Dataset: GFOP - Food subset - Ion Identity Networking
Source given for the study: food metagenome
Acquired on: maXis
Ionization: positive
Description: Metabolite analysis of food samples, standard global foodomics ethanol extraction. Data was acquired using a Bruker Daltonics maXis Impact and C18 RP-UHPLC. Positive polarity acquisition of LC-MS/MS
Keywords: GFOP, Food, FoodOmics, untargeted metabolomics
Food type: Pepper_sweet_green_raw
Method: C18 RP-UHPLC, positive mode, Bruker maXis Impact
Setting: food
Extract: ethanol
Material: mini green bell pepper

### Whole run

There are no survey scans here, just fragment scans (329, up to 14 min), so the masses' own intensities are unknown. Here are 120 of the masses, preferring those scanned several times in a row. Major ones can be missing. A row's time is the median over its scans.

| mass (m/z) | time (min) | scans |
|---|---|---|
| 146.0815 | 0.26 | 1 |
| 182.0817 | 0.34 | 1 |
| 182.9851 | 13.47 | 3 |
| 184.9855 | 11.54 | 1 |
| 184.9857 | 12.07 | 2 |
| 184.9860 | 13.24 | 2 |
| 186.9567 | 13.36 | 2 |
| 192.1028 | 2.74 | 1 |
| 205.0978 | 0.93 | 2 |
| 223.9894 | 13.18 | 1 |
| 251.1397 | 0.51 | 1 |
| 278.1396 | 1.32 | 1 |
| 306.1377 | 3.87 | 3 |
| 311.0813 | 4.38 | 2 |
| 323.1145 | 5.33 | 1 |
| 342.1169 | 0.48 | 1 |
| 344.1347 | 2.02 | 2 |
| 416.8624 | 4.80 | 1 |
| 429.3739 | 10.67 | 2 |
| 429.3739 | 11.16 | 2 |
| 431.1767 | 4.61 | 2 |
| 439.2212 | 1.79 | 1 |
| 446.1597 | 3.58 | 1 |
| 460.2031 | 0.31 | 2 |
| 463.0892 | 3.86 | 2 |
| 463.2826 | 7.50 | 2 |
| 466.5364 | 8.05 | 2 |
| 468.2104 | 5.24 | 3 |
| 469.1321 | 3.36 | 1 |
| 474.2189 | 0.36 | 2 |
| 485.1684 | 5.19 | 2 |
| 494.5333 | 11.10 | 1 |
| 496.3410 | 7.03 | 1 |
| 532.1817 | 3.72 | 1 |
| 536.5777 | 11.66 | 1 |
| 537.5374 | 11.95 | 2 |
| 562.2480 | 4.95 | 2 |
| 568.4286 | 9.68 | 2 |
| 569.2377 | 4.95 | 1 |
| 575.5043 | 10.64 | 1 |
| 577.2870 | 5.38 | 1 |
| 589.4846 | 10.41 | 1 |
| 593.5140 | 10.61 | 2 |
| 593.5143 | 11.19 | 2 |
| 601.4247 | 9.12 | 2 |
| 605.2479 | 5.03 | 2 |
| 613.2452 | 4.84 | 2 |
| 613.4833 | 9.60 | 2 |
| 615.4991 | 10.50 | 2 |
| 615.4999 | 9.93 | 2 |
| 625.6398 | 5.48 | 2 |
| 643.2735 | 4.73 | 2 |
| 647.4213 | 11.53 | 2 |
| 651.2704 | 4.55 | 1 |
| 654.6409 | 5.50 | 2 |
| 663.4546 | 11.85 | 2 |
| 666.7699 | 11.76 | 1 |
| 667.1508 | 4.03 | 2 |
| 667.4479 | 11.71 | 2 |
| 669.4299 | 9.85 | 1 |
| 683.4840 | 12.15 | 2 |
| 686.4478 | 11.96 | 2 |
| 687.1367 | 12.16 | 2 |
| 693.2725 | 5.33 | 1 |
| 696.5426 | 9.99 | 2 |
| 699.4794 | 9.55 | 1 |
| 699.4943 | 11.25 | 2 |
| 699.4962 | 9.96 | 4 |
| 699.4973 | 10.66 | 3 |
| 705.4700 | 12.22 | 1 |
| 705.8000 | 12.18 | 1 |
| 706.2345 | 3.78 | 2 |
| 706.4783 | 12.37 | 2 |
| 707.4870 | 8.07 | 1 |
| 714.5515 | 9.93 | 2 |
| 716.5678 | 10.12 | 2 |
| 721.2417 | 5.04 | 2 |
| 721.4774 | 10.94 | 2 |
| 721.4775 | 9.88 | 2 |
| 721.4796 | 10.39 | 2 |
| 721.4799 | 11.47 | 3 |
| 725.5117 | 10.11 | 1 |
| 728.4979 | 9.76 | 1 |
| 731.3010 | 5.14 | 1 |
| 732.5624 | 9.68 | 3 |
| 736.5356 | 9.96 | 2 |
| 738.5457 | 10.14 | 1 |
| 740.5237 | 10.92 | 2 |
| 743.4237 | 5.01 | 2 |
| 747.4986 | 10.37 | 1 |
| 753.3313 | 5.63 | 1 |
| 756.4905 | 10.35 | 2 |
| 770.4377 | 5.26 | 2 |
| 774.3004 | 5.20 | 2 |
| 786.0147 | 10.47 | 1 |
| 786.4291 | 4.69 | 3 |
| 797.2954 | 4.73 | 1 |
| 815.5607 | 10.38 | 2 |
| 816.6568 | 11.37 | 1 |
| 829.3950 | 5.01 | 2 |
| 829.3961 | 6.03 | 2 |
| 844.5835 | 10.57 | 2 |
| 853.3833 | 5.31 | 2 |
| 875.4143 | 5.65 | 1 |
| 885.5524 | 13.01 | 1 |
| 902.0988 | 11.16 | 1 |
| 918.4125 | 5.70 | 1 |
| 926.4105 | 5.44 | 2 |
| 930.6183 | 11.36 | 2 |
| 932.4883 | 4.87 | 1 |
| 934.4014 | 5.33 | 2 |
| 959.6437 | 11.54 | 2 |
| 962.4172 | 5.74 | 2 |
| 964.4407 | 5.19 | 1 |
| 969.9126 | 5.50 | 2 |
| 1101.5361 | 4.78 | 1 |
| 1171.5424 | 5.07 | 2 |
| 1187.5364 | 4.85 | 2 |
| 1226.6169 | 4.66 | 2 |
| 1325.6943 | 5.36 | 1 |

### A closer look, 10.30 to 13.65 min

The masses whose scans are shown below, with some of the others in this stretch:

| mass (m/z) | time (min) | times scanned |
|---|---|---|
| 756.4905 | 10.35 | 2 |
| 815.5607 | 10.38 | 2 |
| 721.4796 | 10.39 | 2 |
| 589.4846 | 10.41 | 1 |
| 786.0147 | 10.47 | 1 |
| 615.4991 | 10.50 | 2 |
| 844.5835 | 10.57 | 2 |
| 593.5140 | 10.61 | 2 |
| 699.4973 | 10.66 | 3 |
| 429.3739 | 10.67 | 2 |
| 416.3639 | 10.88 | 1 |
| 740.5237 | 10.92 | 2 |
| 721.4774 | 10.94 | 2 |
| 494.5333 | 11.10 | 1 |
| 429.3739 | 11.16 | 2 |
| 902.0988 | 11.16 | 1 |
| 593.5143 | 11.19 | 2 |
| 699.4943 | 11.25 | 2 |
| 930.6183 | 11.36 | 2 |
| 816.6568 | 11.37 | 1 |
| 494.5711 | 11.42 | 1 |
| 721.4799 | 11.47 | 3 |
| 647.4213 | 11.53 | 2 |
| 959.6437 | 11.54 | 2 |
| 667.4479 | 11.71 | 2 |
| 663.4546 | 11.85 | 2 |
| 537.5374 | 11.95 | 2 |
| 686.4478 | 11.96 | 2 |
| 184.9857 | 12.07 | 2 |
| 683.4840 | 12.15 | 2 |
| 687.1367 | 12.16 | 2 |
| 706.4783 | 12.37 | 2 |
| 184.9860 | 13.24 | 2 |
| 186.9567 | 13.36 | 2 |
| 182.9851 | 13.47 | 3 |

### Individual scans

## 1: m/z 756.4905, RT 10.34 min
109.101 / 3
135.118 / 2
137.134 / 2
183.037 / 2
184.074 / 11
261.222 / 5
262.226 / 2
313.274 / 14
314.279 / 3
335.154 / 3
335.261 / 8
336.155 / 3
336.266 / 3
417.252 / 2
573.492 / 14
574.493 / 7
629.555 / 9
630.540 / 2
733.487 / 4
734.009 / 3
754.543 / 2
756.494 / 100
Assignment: Small ions: 135.118 C10H15+, 109.101 C8H13+.

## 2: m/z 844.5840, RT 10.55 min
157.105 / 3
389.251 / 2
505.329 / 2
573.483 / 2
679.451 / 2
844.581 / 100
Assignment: Tentative composition C49H83NO8P+. A better scan would help confirm this.

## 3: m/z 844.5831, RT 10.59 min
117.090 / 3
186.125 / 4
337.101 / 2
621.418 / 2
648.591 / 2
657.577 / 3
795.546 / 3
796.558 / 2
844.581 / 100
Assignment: Tentative composition C49H83NO8P+. A better scan would help confirm this.

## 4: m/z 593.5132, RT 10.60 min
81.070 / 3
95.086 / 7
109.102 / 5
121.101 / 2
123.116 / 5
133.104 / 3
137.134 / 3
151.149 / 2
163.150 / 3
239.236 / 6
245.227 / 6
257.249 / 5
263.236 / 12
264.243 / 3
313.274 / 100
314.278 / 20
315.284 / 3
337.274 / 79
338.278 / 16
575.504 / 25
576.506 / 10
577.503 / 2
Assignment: Tentative composition C37H69O5+.
Annotated peaks:
575.504 C37H67O4+ (loss of H2O)
337.274 C21H37O3+
313.274 C19H37O3+
263.236 C18H31O+
257.249 C16H33O2+
245.227 C18H29+
239.236 C16H31O+
123.116 C9H15+
109.102 C8H13+
95.086 C7H11+

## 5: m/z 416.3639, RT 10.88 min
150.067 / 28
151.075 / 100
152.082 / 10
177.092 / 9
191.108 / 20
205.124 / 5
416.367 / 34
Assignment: Candidate ion formulas, none certain: C26H46N3O+, score 0.61. The first would be C26H45N3O as [M+H]+. Under C26H46N3O+: peaks explained: 152.082 C7H10N3O+, 150.067 C7H8N3O+.

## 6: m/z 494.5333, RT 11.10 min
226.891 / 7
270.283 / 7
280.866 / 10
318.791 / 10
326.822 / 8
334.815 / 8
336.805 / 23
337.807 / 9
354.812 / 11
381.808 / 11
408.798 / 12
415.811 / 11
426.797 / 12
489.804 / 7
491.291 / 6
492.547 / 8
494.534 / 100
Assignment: Reads as inorganic or metal-containing ion.

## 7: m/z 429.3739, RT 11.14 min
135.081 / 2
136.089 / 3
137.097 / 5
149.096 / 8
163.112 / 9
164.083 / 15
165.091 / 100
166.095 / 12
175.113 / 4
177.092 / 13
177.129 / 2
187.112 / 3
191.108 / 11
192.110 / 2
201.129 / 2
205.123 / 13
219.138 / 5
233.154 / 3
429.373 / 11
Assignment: Ion C29H49O2+, likely [M+H]+ of C29H48O2; structure open.
Annotated peaks:
429.373 C29H49O2+ (precursor)
219.138 C14H19O2+
205.123 C13H17O2+
177.092 C11H13O2+
165.091 C10H13O2+
164.083 C10H12O2+•
163.112 C11H15O+
149.096 C10H13O+
137.097 C9H13O+

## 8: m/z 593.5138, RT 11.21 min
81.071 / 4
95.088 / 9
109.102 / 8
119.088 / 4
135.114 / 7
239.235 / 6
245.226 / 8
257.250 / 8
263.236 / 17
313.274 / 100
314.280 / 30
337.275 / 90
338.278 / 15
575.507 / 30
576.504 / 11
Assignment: Tentative composition C37H69O5+.
Annotated peaks:
575.507 C37H67O4+ (loss of H2O)
337.275 C21H37O3+
313.274 C19H37O3+
263.236 C18H31O+
245.226 C18H29+
109.102 C8H13+
81.071 C6H9+

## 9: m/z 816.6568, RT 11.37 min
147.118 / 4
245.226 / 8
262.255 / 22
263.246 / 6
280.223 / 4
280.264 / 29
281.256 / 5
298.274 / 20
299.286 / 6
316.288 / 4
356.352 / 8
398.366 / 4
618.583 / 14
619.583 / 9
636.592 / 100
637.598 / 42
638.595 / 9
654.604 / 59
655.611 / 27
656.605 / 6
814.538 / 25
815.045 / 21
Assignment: Tentatively the lipid HexCer 40:1;O4 (C46H89NO10, [M+H]+).
Annotated peaks:
654.604 C40H80NO5+
636.592 C40H78NO4+
619.583 C44H75O+
618.583 C40H76NO3+
356.352 C22H46NO2+
298.274 C18H36NO2+
280.264 C18H34NO+
262.255 C18H32N+
245.226 C18H29+

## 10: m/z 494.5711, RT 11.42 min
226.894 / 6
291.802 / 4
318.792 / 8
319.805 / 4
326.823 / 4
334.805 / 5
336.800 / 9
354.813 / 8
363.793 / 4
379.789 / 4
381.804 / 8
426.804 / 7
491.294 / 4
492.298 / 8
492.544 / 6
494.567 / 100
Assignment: Reads as inorganic or metal-containing ion.

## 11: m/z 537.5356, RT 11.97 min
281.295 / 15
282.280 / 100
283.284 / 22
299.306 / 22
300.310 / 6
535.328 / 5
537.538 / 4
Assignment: [M+H]+ of C34H68N2O2; a weak lead is N-[2-(hexadecanoylamino)ethyl]hexadecanamide, CCCCCCCCCCCCCCCC(=O)NCCNC(=O)CCCCCCCCCCCCCCC or something close to it.
Annotated peaks:
537.538 C34H69N2O2+ (precursor)
299.306 C18H39N2O+
282.280 C18H36NO+
281.295 C18H37N2+

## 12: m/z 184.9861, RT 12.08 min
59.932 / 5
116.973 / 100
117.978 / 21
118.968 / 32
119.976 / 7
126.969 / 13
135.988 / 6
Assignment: Reads as inorganic or metal-containing ion.

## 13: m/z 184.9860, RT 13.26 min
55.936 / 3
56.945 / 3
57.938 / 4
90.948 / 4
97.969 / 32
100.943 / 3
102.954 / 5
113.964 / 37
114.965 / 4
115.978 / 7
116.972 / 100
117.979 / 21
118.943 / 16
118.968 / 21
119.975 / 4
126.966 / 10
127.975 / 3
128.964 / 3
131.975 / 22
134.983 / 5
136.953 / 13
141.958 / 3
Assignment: Reads as inorganic or metal-containing ion.

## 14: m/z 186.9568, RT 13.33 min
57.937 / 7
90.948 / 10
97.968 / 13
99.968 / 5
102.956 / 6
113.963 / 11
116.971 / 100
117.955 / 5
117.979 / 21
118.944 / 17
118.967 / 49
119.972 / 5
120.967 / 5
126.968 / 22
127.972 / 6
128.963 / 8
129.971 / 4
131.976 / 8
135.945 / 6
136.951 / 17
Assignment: Reads as inorganic or metal-containing ion.

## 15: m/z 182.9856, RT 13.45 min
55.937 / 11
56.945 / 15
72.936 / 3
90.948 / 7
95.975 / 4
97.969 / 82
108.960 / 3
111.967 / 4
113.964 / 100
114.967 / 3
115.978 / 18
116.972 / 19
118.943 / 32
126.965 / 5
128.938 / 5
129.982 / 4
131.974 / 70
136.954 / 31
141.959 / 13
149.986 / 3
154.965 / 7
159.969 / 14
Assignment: Reads as inorganic or metal-containing ion.

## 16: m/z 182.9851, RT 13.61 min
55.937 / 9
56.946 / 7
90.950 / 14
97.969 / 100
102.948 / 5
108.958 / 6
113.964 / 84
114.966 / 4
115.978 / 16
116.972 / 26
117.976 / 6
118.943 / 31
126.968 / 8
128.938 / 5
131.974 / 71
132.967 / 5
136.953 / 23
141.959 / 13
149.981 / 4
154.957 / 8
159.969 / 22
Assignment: Reads as inorganic or metal-containing ion.

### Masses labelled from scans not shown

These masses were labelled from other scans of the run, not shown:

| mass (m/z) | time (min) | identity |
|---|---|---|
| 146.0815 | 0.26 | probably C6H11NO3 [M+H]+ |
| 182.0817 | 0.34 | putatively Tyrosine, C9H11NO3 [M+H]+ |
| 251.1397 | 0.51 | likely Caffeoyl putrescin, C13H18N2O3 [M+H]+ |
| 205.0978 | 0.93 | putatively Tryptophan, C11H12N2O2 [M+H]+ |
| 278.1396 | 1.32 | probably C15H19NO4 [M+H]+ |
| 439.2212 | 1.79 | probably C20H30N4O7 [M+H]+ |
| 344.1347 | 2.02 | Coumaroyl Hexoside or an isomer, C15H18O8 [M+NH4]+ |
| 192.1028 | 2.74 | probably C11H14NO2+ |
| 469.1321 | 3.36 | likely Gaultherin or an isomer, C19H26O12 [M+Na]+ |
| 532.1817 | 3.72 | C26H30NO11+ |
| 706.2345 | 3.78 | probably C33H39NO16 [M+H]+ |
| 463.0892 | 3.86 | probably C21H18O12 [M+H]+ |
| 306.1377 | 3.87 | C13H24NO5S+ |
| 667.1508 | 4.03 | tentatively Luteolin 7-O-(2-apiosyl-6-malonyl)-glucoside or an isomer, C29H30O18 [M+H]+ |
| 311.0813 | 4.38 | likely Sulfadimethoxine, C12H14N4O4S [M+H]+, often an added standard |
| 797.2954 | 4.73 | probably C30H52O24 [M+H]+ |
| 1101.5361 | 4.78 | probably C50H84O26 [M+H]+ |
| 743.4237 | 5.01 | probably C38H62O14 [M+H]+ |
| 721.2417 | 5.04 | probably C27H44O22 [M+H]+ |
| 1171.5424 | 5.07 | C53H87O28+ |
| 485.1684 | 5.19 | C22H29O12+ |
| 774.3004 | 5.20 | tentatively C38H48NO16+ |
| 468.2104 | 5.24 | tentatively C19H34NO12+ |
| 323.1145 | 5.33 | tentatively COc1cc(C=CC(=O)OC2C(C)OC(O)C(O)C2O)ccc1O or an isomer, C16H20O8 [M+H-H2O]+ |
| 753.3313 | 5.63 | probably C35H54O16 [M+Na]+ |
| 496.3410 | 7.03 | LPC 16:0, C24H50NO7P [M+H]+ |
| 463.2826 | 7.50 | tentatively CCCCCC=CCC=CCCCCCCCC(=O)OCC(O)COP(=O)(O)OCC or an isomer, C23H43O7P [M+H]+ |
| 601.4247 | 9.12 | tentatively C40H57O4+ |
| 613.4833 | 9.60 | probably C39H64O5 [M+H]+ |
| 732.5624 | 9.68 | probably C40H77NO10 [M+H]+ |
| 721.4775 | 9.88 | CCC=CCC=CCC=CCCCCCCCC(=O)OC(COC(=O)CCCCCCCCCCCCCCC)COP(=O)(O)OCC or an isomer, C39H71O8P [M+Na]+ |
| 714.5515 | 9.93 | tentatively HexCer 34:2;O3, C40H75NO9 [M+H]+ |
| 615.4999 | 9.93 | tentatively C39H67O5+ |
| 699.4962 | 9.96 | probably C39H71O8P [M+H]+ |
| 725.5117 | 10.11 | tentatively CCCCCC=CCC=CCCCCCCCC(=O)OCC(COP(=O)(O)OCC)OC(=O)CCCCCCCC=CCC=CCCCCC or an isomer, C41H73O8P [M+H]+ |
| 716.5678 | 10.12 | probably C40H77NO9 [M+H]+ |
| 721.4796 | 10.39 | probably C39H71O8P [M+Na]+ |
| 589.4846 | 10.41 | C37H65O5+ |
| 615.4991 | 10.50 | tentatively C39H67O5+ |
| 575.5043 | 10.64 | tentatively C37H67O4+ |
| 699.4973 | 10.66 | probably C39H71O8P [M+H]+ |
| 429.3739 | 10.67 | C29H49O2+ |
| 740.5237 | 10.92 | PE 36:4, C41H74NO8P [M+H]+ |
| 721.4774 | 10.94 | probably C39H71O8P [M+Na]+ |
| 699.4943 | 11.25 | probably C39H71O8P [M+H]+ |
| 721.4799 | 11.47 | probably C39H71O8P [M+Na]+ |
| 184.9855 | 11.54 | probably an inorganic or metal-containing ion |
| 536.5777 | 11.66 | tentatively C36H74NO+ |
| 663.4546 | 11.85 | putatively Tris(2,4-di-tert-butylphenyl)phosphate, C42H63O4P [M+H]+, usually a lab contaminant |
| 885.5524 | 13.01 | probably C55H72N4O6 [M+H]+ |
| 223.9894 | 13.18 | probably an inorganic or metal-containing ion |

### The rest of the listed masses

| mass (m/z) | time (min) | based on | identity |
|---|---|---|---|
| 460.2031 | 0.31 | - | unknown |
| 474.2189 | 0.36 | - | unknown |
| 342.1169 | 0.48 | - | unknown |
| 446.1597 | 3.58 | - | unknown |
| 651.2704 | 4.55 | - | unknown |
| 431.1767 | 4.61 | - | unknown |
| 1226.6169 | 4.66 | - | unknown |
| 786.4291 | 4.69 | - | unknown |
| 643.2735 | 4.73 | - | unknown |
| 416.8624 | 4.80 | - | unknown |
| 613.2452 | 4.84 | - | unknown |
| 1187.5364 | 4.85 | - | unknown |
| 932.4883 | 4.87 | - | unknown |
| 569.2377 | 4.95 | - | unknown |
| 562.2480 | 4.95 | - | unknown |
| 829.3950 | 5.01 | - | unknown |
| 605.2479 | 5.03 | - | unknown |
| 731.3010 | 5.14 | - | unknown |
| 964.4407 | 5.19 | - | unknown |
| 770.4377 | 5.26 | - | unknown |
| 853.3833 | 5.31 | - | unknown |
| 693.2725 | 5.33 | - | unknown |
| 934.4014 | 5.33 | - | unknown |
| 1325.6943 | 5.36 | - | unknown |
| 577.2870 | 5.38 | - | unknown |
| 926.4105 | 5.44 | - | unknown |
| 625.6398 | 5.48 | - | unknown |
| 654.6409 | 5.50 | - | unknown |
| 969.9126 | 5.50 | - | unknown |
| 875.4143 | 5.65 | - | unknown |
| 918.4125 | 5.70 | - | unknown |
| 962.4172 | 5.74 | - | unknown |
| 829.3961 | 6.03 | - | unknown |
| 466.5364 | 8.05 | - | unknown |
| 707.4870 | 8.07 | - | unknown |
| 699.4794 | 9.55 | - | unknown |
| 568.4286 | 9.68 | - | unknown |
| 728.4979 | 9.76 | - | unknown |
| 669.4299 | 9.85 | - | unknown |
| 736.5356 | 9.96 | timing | probably [M+Na]+ of the molecule that gives 714.5515 (tentatively HexCer 34:2;O3) |
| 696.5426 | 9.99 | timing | probably [M+H-H2O]+ of the molecule that gives 714.5515 (tentatively HexCer 34:2;O3) |
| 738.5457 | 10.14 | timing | probably [M+Na]+ of the molecule that gives 716.5678 (C40H77NO9) |
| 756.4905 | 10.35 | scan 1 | unknown |
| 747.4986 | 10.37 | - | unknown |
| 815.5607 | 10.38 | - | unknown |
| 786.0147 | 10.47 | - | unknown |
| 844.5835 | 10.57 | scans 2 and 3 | tentatively C49H83NO8P+ |
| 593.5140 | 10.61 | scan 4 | tentatively C37H69O5+ |
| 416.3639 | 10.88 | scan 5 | unknown |
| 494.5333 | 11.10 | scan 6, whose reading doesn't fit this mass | unknown |
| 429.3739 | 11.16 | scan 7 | probably C29H48O2 [M+H]+ |
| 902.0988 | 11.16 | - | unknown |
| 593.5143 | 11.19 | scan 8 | tentatively C37H69O5+ |
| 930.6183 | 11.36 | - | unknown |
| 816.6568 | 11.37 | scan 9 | tentatively HexCer 40:1;O4, C46H89NO10 [M+H]+ |
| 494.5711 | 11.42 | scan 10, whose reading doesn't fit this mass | unknown |
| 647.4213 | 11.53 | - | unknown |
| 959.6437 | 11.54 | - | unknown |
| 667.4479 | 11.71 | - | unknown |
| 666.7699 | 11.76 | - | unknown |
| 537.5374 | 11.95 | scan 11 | tentatively N-[2-(hexadecanoylamino)ethyl]hexadecanamide or an isomer, C34H68N2O2 [M+H]+, usually a lab contaminant |
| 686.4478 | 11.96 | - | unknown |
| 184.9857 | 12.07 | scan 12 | probably an inorganic or metal-containing ion |
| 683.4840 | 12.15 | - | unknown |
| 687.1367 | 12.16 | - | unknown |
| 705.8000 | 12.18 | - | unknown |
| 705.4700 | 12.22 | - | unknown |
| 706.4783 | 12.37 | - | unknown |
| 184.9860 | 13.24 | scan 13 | probably an inorganic or metal-containing ion |
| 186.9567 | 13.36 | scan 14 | probably an inorganic or metal-containing ion |
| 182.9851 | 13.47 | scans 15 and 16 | probably an inorganic or metal-containing ion |

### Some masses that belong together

- At 9.93 min, 3 masses probably come from one molecule, tentatively HexCer 34:2;O3 (C40H75NO9): 714.5515 [M+H]+, 736.5356 [M+Na]+ and 696.5426 [M+H-H2O]+.
- At 10.12 min, 2 masses probably come from one molecule, C40H77NO9: 716.5678 [M+H]+ and 738.5457 [M+Na]+.